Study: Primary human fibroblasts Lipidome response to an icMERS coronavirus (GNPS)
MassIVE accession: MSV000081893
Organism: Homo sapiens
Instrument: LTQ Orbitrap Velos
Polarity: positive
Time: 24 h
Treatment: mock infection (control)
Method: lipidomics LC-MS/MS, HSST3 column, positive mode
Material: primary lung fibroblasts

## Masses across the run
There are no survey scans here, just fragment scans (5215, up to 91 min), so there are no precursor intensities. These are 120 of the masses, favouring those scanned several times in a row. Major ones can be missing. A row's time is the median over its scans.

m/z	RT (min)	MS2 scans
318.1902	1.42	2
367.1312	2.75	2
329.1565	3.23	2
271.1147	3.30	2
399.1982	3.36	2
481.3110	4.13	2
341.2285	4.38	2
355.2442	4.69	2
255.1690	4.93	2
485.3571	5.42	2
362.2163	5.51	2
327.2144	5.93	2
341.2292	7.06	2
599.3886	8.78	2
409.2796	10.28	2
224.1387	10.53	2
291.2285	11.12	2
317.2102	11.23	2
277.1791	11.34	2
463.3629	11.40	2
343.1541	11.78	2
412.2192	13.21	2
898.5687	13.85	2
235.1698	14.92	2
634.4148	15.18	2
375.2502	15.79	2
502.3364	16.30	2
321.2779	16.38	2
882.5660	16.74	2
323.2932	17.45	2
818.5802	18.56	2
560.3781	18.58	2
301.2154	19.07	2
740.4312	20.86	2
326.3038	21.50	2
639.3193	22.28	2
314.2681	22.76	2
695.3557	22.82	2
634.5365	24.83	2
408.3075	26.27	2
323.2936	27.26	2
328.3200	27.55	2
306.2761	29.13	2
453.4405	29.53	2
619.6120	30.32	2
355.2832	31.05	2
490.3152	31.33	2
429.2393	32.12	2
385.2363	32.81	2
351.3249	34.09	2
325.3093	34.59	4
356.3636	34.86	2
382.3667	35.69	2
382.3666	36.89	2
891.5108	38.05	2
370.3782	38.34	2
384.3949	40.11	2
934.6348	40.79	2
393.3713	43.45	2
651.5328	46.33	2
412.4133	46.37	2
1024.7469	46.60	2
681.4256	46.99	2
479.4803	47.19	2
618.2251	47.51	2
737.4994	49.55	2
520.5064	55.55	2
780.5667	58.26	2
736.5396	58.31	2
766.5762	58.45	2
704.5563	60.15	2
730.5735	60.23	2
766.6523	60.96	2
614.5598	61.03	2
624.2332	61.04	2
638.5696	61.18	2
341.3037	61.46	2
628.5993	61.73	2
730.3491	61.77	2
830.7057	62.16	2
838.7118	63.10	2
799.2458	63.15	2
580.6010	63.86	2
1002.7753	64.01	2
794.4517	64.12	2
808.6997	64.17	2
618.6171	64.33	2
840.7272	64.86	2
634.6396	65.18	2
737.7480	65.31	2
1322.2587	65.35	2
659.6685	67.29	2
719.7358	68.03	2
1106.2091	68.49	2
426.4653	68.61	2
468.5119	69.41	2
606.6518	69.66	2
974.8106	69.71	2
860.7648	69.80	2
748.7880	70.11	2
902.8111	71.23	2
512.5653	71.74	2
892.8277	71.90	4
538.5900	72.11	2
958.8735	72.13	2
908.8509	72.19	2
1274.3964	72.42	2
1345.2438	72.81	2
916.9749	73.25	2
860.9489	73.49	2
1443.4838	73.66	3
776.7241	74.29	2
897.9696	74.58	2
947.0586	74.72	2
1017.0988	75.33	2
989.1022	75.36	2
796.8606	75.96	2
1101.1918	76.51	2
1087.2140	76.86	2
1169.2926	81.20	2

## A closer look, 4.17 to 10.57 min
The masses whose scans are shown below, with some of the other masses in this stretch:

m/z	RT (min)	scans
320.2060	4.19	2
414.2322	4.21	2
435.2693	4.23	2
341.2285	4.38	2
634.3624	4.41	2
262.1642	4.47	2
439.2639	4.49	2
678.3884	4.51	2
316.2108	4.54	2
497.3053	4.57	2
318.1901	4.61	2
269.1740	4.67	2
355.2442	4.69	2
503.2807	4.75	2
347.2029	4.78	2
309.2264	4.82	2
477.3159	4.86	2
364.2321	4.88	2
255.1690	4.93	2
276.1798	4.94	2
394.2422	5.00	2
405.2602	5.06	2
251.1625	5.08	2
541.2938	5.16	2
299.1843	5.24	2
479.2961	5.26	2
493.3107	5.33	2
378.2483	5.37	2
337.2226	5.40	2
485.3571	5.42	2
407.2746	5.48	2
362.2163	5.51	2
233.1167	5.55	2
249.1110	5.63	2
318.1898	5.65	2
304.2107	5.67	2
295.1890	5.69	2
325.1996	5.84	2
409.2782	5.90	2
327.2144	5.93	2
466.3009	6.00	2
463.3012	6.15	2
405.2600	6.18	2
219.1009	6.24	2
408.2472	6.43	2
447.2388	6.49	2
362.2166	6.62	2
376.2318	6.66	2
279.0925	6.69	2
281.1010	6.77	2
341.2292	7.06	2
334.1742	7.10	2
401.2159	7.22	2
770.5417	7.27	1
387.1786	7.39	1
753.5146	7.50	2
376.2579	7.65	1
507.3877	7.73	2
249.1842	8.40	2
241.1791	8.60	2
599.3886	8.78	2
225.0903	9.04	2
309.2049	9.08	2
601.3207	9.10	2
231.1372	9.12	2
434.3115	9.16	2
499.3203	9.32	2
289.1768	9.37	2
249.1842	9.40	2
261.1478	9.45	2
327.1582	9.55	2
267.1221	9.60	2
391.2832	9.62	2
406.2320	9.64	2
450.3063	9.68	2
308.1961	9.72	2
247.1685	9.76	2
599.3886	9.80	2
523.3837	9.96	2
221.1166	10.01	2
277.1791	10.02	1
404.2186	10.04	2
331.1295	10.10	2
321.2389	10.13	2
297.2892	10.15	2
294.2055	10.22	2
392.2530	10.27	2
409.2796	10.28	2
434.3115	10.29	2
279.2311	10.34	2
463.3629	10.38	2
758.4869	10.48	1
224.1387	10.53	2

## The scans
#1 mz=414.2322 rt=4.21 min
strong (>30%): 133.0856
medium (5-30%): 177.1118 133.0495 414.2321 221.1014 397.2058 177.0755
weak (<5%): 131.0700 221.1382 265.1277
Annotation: Ion C17H36NO10+; neutral C17H32O10, RDBE 2; structure open.
Peak assignments: 414.2321: C17H36NO10+ precursor; 397.2058: C17H33O10+ (NH3 lost); 221.1382: C10H21O5+; 221.1014: C9H17O6+; 177.1118: C8H17O4+; 177.0755: C7H13O5+; 133.0856: C6H13O3+; 133.0495: C5H9O4+; 131.0700: C6H11O3+

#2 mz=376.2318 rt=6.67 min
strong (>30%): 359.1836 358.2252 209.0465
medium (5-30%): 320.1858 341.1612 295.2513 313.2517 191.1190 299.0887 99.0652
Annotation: Formula: undetermined. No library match.

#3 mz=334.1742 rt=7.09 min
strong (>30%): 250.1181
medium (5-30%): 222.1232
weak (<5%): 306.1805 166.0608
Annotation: Ranked ion formulas (unconfirmed): C17H24N3O4+, score 0.67. If right, neutral C17H23N3O4, [M+H]+. Assuming C17H24N3O4+: fragment formulas: 250.1181 C12H16N3O3+, 222.1232 C11H16N3O2+. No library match.

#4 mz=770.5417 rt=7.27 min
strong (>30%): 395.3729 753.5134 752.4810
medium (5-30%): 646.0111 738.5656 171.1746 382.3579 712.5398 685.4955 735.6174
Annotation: Losses from the precursor: NH3 to 753.5134. By mass alone: 171.1746 C11H23O+. Formula: undetermined. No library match.

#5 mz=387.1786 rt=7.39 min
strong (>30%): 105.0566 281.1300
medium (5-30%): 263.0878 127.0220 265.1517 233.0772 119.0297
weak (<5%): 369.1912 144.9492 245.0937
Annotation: Ion formula probably C22H27O6+. This ion alone may not settle the call. Much of the strong signal is not assigned to this ion.

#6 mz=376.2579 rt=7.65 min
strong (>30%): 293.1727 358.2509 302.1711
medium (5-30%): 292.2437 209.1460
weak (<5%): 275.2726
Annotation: Ion formula probably C21H34N3O3+. This ion alone may not settle the call.

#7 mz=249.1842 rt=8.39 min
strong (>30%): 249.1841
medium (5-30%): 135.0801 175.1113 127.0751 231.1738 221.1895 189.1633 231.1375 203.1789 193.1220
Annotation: Ion formula C16H25O2+; adduct and structure open.
Peak assignments: 249.1841: C16H25O2+ precursor; 231.1738: C16H23O+ (H2O lost); 221.1895: C15H25O+ (CO lost); 203.1789: C15H23+ (CH2O2 lost); 193.1220: C12H17O2+ (C4H8 lost); 189.1633: C14H21+ (C2H4O2 lost); 175.1113: C12H15O+ (C4H10O lost); 135.0801: C9H11O+; 127.0751: C7H11O2+

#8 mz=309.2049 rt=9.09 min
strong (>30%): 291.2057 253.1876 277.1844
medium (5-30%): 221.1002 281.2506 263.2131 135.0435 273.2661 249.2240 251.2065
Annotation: Ion formula C18H29O4+; adduct and structure open. A better scan would help confirm this. Much of the strong signal is not assigned to this ion.

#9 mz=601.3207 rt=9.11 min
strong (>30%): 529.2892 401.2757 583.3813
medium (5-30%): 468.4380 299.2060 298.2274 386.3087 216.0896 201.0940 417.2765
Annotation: Ion formula probably C30H49O12+. A better scan would help confirm this. Much of the strong signal is not assigned to this ion.

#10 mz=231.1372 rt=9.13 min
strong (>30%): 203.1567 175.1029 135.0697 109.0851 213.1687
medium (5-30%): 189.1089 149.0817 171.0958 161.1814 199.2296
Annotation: Ion formula C15H19O2+; adduct and structure open. A better scan would help confirm this. Much of the strong signal is not assigned to this ion.

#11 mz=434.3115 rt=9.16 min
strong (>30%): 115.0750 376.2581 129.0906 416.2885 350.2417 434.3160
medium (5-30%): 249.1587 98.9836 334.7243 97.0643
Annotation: Formula: undetermined. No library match.

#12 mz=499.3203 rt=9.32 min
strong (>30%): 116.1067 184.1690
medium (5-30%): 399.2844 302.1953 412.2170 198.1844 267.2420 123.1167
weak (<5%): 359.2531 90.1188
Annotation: By mass alone: 123.1167 C9H15+, 116.1067 C6H14NO+. Formula: undetermined. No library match.

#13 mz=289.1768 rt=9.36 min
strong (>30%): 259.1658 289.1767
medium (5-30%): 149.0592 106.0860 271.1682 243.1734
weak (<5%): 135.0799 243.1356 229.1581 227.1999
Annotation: Losses from the precursor: CH2O to 259.1658. By mass alone: 106.0860 C4H12NO2+. Ranked ion formulas (unconfirmed): C16H26NaO3+, score 0.09. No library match.

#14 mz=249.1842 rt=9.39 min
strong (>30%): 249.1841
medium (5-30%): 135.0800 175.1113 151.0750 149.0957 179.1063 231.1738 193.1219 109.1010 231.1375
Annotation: Ion formula C16H25O2+; adduct and structure open.
Peak assignments: 249.1841: C16H25O2+ precursor; 231.1738: C16H23O+ (H2O lost); 193.1219: C12H17O2+ (C4H8 lost); 179.1063: C11H15O2+ (C5H10 lost); 175.1113: C12H15O+ (C4H10O lost); 151.0750: C9H11O2+ (C7H14 lost); 149.0957: C10H13O+; 135.0800: C9H11O+; 109.1010: C8H13+

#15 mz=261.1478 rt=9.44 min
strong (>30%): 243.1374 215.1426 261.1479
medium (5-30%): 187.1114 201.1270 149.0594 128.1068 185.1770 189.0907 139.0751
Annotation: Likely formula C16H20O3 ([M+H]+, ion C16H21O3+).
Peak assignments: 261.1479: C16H21O3+ precursor; 243.1374: C16H19O2+ (H2O lost); 215.1426: C15H19O+ (CH2O2 lost); 201.1270: C14H17O+ (C2H4O2 lost); 189.0907: C12H13O2+ (C4H8O lost); 187.1114: C13H15O+ (C3H6O2 lost); 149.0594: C9H9O2+; 139.0751: C8H11O2+

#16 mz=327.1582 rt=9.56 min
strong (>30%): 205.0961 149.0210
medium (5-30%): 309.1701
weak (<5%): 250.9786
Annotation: Ion formula C20H23O4+; adduct and structure open. A better scan would help confirm this. Much of the strong signal is not assigned to this ion.

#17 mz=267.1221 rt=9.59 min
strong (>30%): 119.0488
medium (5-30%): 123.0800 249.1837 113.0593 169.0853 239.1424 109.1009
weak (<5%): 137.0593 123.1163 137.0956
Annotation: Likely formula C14H18O5 ([M+H]+, ion C14H19O5+).
Peak assignments: 169.0853: C9H13O3+ (C5H6O2 lost); 137.0956: C9H13O+; 137.0593: C8H9O2+; 123.1163: C9H15+; 123.0800: C8H11O+; 119.0488: C8H7O+; 113.0593: C6H9O2+; 109.1009: C8H13+

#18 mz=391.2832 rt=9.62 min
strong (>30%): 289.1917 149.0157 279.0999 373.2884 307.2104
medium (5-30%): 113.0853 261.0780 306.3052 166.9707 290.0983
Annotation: Ion formula C24H39O4+; adduct and structure open. A better scan would help confirm this. Much of the strong signal is not assigned to this ion.

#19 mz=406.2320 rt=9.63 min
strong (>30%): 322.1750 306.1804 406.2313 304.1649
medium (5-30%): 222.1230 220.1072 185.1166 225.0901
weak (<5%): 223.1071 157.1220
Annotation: Likely formula C21H31N3O5 ([M+H]+, ion C21H32N3O5+).
Peak assignments: 406.2313: C21H32N3O5+ precursor; 322.1750: C16H24N3O4+ (C5H8O lost); 306.1804: C16H24N3O3+; 304.1649: C16H22N3O3+; 223.1071: C11H15N2O3+; 222.1230: C11H16N3O2+; 220.1072: C11H14N3O2+; 185.1166: C10H17O3+

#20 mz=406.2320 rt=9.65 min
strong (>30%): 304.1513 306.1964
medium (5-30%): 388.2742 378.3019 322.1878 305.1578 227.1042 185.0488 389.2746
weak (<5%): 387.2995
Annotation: Ion formula C21H32N3O5+; adduct and structure open. A better scan would help confirm this.

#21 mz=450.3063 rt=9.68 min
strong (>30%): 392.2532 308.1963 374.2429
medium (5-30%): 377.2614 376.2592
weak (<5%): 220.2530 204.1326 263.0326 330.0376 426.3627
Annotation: Formula: undetermined. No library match.

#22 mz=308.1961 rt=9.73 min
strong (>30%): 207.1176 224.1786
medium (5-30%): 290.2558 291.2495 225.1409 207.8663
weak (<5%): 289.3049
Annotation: Ion formula probably C16H26N3O3+. A better scan would help confirm this. Much of the strong signal is not assigned to this ion.

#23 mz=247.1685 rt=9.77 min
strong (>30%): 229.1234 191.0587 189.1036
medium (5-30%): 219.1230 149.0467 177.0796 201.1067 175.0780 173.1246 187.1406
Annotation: Ion formula C16H23O2+; adduct and structure open. A better scan would help confirm this. Much of the strong signal is not assigned to this ion.

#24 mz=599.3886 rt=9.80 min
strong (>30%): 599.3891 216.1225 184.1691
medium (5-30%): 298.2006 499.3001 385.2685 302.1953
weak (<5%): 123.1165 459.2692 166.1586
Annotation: By mass alone: 166.1586 C11H20N+, 123.1165 C9H15+. Ranked ion formulas (unconfirmed): C31H55N2O9+, score 0.30. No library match.

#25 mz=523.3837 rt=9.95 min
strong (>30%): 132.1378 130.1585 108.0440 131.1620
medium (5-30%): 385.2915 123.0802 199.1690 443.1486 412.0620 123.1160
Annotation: By mass alone: 132.1378 C7H18NO+, 130.1585 C8H20N+, 123.1160 C9H15+, 123.0802 C8H11O+. Formula: undetermined. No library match.

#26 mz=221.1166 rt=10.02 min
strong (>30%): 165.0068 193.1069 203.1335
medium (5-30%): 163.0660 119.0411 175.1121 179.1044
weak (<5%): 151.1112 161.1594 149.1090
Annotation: Ion formula C13H17O3+; adduct and structure open. A better scan would help confirm this. Much of the strong signal is not assigned to this ion.

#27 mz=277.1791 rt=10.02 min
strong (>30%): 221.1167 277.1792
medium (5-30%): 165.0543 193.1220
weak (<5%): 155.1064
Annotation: Ion formula C17H25O3+; adduct and structure open.
Peak assignments: 277.1792: C17H25O3+ precursor; 221.1167: C13H17O3+ (C4H8 lost); 193.1220: C12H17O2+ (C5H8O lost); 165.0543: C9H9O3+

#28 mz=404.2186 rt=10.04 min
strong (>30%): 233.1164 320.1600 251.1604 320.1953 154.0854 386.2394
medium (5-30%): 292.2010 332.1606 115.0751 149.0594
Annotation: By mass alone: 115.0751 C6H11O2+. Formula: undetermined. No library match.

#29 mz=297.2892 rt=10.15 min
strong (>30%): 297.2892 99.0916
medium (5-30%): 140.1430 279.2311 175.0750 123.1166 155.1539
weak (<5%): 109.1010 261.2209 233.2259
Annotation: Likely formula C18H36N2O ([M+H]+, ion C18H37N2O+).
Candidates for C18H36N2O [M+H]+, with the chance of each: N-(2,2,6,6-tetramethylpiperidin-4-yl)nonanamide, CCCCCCCCC(=O)NC1CC(C)(C)NC(C)(C)C1 (16%); CC1(C)CC(OC2CC(C)(C)NC(C)(C)C2)CC(C)(C)N1 (14%); CC1(C)CCCC(C)(C)N1N1C(C)(C)CC(O)CC1(C)C (10%); none of these (60%)
Peak assignments: 297.2892: C18H37N2O+ precursor; 233.2259: C17H29+; 155.1539: C9H19N2+; 140.1430: C9H18N+; 123.1166: C9H15+; 109.1010: C8H13+; 99.0916: C5H11N2+

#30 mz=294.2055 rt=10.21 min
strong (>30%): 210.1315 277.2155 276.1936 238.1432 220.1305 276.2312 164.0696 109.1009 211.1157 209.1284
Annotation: Ion formula probably C17H28NO3+.
Peak assignments: 238.1432: C13H20NO3+ (C4H8 lost); 164.0696: C9H10NO2+; 109.1009: C8H13+

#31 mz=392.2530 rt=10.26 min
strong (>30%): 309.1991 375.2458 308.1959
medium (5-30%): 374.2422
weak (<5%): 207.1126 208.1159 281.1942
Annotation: Ion formula C21H34N3O4+; adduct and structure open. A better scan would help confirm this.

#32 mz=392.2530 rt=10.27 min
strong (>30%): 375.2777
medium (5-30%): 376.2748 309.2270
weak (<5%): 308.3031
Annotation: Ion formula C21H34N3O4+; adduct and structure open. A better scan would help confirm this. Much of the strong signal is not assigned to this ion.

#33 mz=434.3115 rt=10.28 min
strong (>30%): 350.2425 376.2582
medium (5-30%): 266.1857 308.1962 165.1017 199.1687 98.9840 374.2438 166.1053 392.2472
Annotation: Formula: undetermined. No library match.

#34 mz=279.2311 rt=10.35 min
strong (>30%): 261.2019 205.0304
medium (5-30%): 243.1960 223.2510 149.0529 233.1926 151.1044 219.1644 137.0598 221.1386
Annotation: Ion formula C18H31O2+; adduct and structure open. A better scan would help confirm this. Much of the strong signal is not assigned to this ion.

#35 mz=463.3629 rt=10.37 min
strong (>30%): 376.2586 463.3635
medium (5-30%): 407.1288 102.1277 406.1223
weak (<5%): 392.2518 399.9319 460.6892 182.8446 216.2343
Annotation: By mass alone: 102.1277 C6H16N+. Ranked ion formulas (unconfirmed): C26H47N4O3+, score 0.14. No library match.

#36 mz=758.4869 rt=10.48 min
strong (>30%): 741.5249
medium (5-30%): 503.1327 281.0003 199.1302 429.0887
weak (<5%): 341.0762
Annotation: Ion formula C36H72NO15+; adduct and structure open. A better scan would help confirm this. Much of the strong signal is not assigned to this ion.

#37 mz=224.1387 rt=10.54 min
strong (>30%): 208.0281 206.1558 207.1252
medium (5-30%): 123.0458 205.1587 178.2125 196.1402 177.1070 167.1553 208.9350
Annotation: Ion formula C11H18N3O2+; adduct and structure open. A better scan would help confirm this. Much of the strong signal is not assigned to this ion.

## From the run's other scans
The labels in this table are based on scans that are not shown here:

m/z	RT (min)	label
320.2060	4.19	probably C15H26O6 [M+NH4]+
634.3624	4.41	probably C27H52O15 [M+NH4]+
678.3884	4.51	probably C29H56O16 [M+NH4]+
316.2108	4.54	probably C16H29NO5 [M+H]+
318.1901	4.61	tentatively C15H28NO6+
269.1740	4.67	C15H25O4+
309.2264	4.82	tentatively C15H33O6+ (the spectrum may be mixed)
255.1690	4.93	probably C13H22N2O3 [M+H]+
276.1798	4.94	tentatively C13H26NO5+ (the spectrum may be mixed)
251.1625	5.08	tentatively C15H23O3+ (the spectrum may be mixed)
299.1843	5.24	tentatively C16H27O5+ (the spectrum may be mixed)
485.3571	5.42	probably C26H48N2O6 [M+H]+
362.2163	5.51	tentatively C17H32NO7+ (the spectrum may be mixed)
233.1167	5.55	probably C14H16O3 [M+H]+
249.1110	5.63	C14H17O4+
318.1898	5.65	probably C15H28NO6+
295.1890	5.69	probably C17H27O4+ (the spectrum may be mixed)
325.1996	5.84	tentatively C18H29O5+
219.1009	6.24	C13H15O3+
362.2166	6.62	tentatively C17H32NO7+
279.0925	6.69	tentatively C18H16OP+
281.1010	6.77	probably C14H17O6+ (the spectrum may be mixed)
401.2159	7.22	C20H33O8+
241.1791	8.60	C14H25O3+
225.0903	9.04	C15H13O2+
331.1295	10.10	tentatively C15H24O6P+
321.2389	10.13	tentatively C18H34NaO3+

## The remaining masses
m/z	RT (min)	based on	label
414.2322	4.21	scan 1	C17H36NO10+
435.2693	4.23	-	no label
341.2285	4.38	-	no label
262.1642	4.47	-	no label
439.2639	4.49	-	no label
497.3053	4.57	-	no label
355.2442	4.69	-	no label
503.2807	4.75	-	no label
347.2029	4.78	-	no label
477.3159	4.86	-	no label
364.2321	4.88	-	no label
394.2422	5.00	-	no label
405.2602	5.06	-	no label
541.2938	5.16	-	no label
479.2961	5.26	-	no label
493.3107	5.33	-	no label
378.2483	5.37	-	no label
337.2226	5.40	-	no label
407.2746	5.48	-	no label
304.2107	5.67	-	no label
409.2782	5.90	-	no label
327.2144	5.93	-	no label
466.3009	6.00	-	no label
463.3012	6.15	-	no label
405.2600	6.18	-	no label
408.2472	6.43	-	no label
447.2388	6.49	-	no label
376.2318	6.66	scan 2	no label
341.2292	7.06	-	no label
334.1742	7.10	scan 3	no label
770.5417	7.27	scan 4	no label
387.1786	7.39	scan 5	tentatively C22H27O6+ (the spectrum may be mixed)
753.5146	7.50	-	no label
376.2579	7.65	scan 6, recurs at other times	tentatively C21H34N3O3+ (perhaps background, or a peak's tail)
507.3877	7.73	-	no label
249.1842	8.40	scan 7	C16H25O2+
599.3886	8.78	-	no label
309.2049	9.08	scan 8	probably C18H29O4+ (the spectrum may be mixed)
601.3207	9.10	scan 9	tentatively C30H49O12+ (the spectrum may be mixed)
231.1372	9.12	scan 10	probably C15H19O2+ (the spectrum may be mixed)
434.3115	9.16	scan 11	no label
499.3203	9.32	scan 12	no label
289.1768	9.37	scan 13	no label
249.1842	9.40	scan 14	C16H25O2+
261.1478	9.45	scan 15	probably C16H20O3 [M+H]+
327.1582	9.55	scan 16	probably C20H23O4+ (the spectrum may be mixed)
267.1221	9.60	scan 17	probably C14H18O5 [M+H]+
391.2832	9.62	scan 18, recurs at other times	probably C24H39O4+ (the spectrum may be mixed) (perhaps background, or a peak's tail)
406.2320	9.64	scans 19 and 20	probably C21H31N3O5 [M+H]+
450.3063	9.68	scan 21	no label
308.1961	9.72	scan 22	tentatively C16H26N3O3+ (the spectrum may be mixed)
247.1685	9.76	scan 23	probably C16H23O2+ (the spectrum may be mixed)
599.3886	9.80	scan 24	no label
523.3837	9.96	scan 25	no label
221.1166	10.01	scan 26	probably C13H17O3+ (the spectrum may be mixed)
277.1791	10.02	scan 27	C17H25O3+
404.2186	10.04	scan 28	no label
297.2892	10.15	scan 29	probably C18H36N2O [M+H]+
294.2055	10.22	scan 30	tentatively C17H28NO3+
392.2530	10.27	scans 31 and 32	probably C21H34N3O4+
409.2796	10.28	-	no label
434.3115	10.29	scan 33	no label
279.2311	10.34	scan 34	probably C18H31O2+ (the spectrum may be mixed)
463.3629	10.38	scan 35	no label
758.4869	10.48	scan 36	probably C36H72NO15+ (the spectrum may be mixed)
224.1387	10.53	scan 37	probably C11H18N3O2+ (the spectrum may be mixed)